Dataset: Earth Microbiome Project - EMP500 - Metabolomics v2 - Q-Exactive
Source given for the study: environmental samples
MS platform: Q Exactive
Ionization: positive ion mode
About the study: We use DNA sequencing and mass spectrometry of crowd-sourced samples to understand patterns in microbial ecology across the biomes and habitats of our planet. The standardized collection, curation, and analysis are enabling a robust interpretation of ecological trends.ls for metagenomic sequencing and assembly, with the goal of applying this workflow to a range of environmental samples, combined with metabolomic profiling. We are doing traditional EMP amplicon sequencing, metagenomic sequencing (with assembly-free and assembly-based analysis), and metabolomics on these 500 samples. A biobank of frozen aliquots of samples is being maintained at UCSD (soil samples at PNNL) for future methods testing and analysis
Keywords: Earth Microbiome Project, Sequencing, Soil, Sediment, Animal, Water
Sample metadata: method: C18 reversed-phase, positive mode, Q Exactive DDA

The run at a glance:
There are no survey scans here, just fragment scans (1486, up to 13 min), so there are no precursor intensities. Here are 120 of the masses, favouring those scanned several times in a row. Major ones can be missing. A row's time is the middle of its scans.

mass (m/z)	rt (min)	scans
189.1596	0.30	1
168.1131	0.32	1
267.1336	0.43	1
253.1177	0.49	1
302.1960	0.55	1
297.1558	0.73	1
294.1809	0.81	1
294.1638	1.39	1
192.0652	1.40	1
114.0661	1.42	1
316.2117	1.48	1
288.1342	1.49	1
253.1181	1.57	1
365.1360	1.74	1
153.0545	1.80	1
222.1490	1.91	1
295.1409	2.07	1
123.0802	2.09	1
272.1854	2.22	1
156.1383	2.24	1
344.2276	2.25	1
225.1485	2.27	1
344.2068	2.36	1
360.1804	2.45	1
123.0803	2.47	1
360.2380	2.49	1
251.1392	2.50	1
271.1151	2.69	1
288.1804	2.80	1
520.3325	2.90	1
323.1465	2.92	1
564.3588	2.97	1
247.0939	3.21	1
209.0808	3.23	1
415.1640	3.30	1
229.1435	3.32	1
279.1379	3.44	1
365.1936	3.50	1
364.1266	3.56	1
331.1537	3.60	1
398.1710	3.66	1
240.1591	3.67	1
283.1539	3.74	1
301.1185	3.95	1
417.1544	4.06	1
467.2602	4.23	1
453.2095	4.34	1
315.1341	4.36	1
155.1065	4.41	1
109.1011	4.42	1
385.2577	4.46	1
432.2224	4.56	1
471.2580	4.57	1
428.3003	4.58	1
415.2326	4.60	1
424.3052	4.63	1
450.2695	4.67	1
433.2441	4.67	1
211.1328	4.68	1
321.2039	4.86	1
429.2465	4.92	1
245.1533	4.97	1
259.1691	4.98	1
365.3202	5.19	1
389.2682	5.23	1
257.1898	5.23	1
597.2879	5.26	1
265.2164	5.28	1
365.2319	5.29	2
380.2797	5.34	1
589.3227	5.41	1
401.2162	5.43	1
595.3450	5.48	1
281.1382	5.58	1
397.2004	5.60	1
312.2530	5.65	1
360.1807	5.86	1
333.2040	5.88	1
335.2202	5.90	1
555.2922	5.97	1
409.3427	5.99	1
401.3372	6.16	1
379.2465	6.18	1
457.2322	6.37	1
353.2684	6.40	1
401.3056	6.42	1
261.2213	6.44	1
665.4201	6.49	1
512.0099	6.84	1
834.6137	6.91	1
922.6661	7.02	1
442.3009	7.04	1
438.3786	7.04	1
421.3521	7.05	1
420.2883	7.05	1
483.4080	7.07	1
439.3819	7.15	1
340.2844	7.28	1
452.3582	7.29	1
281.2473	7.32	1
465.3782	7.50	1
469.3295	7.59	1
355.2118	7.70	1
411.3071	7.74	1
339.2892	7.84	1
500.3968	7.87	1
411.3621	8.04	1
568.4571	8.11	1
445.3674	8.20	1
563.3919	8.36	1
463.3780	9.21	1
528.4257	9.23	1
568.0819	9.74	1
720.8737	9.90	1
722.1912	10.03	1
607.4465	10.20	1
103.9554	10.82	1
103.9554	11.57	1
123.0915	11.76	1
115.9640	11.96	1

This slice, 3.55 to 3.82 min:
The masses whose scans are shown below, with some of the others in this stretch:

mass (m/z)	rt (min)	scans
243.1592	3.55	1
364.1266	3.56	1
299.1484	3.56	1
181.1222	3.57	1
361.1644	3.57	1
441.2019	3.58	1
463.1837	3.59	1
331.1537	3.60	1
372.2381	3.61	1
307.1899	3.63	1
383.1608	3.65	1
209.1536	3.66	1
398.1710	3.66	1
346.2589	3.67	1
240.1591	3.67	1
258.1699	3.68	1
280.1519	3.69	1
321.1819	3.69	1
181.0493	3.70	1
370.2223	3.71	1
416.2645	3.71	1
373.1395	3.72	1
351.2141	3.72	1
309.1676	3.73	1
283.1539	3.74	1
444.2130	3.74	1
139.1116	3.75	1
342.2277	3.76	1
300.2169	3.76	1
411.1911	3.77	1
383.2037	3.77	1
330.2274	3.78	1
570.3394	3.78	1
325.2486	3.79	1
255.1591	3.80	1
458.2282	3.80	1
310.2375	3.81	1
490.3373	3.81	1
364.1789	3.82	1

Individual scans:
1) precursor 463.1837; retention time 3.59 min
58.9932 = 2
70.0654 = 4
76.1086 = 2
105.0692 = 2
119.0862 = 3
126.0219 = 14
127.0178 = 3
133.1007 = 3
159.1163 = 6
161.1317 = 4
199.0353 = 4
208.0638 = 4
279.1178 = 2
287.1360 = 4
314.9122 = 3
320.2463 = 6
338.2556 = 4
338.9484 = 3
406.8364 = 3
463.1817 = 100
Likely Diferuloyl putrescine, COc1cc(C=CC(=O)NCCCCNC(=O)C=Cc2ccc(O)c(OC)c2)ccc1O (C24H28N2O6, [M+Na]+). Class: Cinnamic acids and derivatives. This ion alone may not settle the call.

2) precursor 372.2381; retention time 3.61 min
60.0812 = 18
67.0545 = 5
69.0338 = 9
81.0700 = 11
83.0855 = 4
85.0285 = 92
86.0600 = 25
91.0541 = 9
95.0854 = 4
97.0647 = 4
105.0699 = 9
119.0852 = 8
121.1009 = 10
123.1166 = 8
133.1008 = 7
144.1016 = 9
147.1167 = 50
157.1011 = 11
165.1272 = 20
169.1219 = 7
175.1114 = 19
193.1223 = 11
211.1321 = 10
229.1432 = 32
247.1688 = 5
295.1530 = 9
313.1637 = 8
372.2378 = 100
Fragments are those of a acylcarnitine. Mass fits CAR 12:2;O2, C19H33NO6, as [M+H]+. Only the carbons, unsaturation and extra oxygens of the chain are known.

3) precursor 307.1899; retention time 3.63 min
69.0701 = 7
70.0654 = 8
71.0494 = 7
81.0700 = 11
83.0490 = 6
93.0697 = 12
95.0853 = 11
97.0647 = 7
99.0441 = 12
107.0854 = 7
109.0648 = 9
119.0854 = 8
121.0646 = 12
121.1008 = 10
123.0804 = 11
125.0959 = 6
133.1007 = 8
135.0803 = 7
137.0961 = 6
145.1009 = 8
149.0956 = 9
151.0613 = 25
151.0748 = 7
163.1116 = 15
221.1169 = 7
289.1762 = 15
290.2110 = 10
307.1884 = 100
By mass alone: 163.1116 C11H15O+, 123.0804 C8H11O+, 121.0646 C8H9O+, 99.0441 C5H7O2+, 93.0697 C7H9+.

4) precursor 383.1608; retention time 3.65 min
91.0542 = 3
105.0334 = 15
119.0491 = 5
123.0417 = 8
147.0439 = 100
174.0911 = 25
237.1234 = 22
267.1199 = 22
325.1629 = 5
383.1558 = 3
Assigned ions: 237.1234 C12H17N2O3+, 174.0911 C11H12NO+, 147.0439 C9H7O2+, 119.0491 C8H7O+, 105.0334 C7H5O+. Ion C21H23N2O5+, likely [M+H]+ of C21H22N2O5; structure open.
Ranked candidates for C21H22N2O5 [M+H]+:
8% O=C(C=Cc1ccc(O)cc1)NC(CCCNC(=O)c1ccccc1)C(=O)O (in silico)
7% O=C(C=Cc1ccc(O)cc1)NCCCC(NC(=O)c1ccccc1)C(=O)O (in silico)
85% none of these

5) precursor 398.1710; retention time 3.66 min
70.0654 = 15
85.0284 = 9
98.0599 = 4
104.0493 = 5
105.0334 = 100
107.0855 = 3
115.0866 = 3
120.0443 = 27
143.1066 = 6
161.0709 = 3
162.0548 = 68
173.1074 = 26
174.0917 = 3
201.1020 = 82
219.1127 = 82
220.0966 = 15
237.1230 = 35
Ion C21H24N3O5+, likely [M+H]+ of C21H23N3O5; structure open.

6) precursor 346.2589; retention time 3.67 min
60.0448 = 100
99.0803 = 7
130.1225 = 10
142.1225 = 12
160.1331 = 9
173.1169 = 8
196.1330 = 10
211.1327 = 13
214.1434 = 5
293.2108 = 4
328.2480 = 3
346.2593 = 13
Ion C18H36NO5+, likely [M+H]+ of C18H35NO5; structure open. A better scan would help confirm this.

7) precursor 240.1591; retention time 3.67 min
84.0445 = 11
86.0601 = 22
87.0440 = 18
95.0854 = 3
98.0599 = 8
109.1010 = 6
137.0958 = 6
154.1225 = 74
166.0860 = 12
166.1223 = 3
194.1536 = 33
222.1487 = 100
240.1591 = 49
Fragment formulas: 222.1487 C13H20NO2+, 194.1536 C12H20NO+, 154.1225 C9H16NO+. Ion C13H22NO3+, likely [M+H]+ of C13H21NO3; structure open.

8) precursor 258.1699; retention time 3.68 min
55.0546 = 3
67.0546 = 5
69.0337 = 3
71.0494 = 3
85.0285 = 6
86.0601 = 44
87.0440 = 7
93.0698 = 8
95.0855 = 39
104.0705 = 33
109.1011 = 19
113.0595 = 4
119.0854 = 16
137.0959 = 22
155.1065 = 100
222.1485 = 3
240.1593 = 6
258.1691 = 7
Ion C13H24NO4+, likely [M+H]+ of C13H23NO4; structure open.

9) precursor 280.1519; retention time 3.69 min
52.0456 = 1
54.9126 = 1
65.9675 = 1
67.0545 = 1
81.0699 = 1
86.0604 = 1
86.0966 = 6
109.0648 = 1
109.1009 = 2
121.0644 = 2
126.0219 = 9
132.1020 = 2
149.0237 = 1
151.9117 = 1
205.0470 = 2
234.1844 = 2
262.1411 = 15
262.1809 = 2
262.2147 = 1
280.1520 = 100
Elutes with scan 8, and the two masses fit one molecule, C13H23NO4, as [M+H]+ there and [M+Na]+ here. So this ion is probably C13H23NNaO4+.

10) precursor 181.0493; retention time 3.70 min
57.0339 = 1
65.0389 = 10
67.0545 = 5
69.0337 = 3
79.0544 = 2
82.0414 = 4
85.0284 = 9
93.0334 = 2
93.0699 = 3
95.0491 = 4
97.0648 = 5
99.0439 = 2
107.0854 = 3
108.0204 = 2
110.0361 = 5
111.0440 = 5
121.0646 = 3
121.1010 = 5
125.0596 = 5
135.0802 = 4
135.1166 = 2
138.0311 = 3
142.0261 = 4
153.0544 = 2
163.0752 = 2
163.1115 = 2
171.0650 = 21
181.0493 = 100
Neutral losses: CO to 153.0544, C3H2O3 to 95.0491. [M+H-H2O]+ of C9H10O5; best candidate, uncertain: Syringic acid, COc1cc(C(=O)O)cc(OC)c1O.
Ranked candidates for C9H10O5 [M+H-H2O]+:
56% Syringic acid, COc1cc(C(=O)O)cc(OC)c1O
5% 3-Hydroxy-4,5-dimethoxybenzoic acid, COc1cc(C(=O)O)cc(O)c1OC
39% none of these

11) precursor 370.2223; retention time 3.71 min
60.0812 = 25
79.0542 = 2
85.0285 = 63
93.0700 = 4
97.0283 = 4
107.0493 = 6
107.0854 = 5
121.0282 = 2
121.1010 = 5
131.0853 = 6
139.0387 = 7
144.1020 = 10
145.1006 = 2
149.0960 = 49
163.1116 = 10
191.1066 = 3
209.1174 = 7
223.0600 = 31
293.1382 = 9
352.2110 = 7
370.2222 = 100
Peaks explained: 163.1116 C11H15O+, 149.0960 C10H13O+, 85.0285 C4H5O2+, 60.0812 C3H10N+. Fragments are those of a acylcarnitine. Mass fits CAR 12:3;O2, C19H31NO6, as [M+H]+. The places of the oxygens and of any double bond are not determined.

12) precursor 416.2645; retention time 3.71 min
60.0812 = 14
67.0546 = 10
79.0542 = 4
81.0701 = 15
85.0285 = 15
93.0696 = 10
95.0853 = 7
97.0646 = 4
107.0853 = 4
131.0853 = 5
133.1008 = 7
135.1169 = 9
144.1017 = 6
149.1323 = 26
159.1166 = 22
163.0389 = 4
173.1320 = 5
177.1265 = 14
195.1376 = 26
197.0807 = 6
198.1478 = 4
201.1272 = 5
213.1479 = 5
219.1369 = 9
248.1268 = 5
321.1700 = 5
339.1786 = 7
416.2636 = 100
Assigned ions: 195.1376 C12H19O2+, 159.1166 C12H15+, 149.1323 C11H17+. Ion C21H38NO7+, likely [M+H]+ of C21H37NO7; structure open. Class: Fatty Acyls.

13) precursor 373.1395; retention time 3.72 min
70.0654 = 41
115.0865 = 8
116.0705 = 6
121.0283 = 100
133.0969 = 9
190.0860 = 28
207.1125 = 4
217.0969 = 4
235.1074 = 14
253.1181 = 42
Ion C19H21N2O6+, likely [M+H]+ of C19H20N2O6; structure open. Class: Benzene and substituted derivatives.
Ranked candidates for C19H20N2O6 [M+H]+:
14% 2,5-bis[(2-hydroxybenzoyl)amino]pentanoic acid, O=C(NCCCC(NC(=O)c1ccccc1O)C(=O)O)c1ccccc1O
4% 2,5-bis[(4-hydroxybenzoyl)amino]pentanoic acid, O=C(NCCCC(NC(=O)c1ccc(O)cc1)C(=O)O)c1ccc(O)cc1
82% none of these

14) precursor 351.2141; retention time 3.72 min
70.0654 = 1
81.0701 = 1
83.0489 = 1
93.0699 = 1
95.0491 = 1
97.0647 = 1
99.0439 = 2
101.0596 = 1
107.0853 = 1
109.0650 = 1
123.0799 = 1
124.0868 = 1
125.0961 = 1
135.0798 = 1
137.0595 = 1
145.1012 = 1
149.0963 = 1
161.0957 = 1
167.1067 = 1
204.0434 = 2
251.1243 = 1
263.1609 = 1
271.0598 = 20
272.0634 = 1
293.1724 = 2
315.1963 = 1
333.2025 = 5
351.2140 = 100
Neutral losses: H2O to 333.2025. Tentative composition C18H32NaO5+. A better scan would help confirm this.

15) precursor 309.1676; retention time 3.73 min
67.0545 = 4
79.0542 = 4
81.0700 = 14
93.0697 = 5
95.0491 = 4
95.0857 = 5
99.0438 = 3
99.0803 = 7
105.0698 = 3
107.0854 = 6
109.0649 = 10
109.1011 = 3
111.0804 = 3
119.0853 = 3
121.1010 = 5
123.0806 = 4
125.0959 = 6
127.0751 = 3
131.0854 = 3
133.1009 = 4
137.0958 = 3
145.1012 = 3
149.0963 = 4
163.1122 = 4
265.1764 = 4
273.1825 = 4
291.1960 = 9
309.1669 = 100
By mass alone: 125.0959 C8H13O+, 109.0649 C7H9O+, 107.0854 C8H11+, 99.0803 C6H11O+, 81.0700 C6H9+.

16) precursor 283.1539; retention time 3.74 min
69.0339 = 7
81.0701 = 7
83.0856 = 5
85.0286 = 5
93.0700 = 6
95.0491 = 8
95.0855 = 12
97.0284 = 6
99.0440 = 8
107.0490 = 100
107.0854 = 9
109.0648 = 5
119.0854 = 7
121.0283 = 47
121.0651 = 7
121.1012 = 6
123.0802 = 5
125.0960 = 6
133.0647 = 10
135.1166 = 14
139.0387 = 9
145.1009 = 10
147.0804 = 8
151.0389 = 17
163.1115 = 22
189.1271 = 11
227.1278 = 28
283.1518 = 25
Ion C15H23O5+, likely [M+H]+ of C15H22O5; structure open.

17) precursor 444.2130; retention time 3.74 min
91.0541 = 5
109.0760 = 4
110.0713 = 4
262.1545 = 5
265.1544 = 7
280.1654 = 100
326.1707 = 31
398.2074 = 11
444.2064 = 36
Tentative composition C23H30N3O6+.

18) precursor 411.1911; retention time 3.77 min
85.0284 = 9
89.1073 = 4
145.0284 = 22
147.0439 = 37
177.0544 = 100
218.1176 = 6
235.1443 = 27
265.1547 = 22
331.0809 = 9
Assigned ions: 265.1547 C14H21N2O3+, 235.1443 C13H19N2O2+, 177.0544 C10H9O3+, 147.0439 C9H7O2+, 145.0284 C9H5O2+, 85.0284 C4H5O2+. [M+H]+ of C23H26N2O5; best candidate, uncertain: COc1cc(C=CC(=O)NCCCCNC(=O)C=Cc2ccc(O)cc2)ccc1O. Class: Cinnamic acids and derivatives.
Ranked candidates for C23H26N2O5 [M+H]+:
70% COc1cc(C=CC(=O)NCCCCNC(=O)C=Cc2ccc(O)cc2)ccc1O
4% Coumaroyl feruloylputrescine, COc1cc(C=CC(=O)N(CCCCN)C(=O)C=Cc2ccc(O)cc2)ccc1O
26% none of these

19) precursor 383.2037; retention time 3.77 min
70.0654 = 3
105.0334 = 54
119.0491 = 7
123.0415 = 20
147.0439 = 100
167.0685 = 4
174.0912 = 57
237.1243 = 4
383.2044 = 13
Tentative composition C18H32NaO7+. A better scan would help confirm this.
Ranked candidates for C18H32O7 [M+Na]+:
35% Tributyl citrate, CCCCOC(=O)CC(O)(CC(=O)OCCCC)C(=O)OCCCC
65% none of these

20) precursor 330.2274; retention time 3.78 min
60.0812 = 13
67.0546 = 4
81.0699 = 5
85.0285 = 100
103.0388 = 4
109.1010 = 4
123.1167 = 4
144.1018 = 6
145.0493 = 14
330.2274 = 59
Fragments: 145.0493 C6H9O4+, 144.1018 C7H14NO2+, 123.1167 C9H15+, 85.0285 C4H5O2+, 81.0699 C6H9+, 60.0812 C3H10N+. Lipid: CAR 10:1;O (C17H31NO5, [M+H]+). Only the carbons, unsaturation and extra oxygens of the chain are known.

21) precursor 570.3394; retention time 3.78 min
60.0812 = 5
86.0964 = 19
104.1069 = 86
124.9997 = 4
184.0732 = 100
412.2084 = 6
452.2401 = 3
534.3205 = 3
Tentatively the lipid LPC 18:1;O3 (C26H52NO10P, [M+H]+).

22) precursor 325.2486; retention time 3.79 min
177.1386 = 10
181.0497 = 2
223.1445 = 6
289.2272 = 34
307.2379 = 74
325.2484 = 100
Assigned product ions: 307.2379 C18H31N2O2+, 289.2272 C18H29N2O+, 223.1445 C12H19N2O2+, 177.1386 C11H17N2+. Ion C18H33N2O3+, likely [M+H]+ of C18H32N2O3; structure open.

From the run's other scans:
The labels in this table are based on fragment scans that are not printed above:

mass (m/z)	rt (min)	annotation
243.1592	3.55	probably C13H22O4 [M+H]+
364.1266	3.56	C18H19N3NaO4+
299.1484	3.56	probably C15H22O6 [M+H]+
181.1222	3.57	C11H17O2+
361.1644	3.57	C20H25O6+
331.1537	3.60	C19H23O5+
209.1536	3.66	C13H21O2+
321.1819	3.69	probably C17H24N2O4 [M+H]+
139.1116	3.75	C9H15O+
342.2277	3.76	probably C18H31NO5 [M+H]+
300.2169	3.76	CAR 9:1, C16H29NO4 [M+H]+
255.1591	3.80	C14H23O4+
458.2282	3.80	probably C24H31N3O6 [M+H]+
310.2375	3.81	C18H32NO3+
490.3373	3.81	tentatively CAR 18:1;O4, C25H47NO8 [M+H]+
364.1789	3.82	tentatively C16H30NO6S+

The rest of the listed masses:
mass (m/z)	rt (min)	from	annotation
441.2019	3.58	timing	probably [M+H]+ of the molecule that gives 463.1837 (likely Diferuloyl putrescine)
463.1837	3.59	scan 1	likely Diferuloyl putrescine, C24H28N2O6 [M+Na]+
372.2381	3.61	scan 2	CAR 12:2;O2, C19H33NO6 [M+H]+
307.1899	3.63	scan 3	unassigned
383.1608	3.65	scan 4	probably C21H22N2O5 [M+H]+
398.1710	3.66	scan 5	probably C21H23N3O5 [M+H]+
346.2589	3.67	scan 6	probably C18H35NO5 [M+H]+
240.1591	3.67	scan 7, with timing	probably [M+H-H2O]+ of the molecule that gives 258.1699 (C13H23NO4)
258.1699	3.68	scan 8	probably C13H23NO4 [M+H]+
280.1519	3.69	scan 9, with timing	probably [M+Na]+ of the molecule that gives 258.1699 (C13H23NO4)
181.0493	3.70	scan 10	tentatively Syringic acid, C9H10O5 [M+H-H2O]+
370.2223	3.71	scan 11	CAR 12:3;O2, C19H31NO6 [M+H]+
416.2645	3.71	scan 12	probably C21H37NO7 [M+H]+
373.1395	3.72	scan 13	probably C19H20N2O6 [M+H]+
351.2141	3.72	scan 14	tentatively C18H32NaO5+
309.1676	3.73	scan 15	unassigned
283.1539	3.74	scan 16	probably C15H22O5 [M+H]+
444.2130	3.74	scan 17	tentatively C23H30N3O6+
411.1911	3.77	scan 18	tentatively COc1cc(C=CC(=O)NCCCCNC(=O)C=Cc2ccc(O)cc2)ccc1O, C23H26N2O5 [M+H]+
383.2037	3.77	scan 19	tentatively C18H32NaO7+
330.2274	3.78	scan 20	CAR 10:1;O, C17H31NO5 [M+H]+
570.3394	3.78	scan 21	tentatively LPC 18:1;O3, C26H52NO10P [M+H]+
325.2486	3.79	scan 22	probably C18H32N2O3 [M+H]+

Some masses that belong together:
- At 3.59 min, 2 masses probably come from one molecule, likely Diferuloyl putrescine (C24H28N2O6): 463.1837 [M+Na]+ and 441.2019 [M+H]+.
- At 3.68 min, 3 masses probably come from one molecule, C13H23NO4: 258.1699 [M+H]+, 280.1519 [M+Na]+ and 240.1591 [M+H-H2O]+.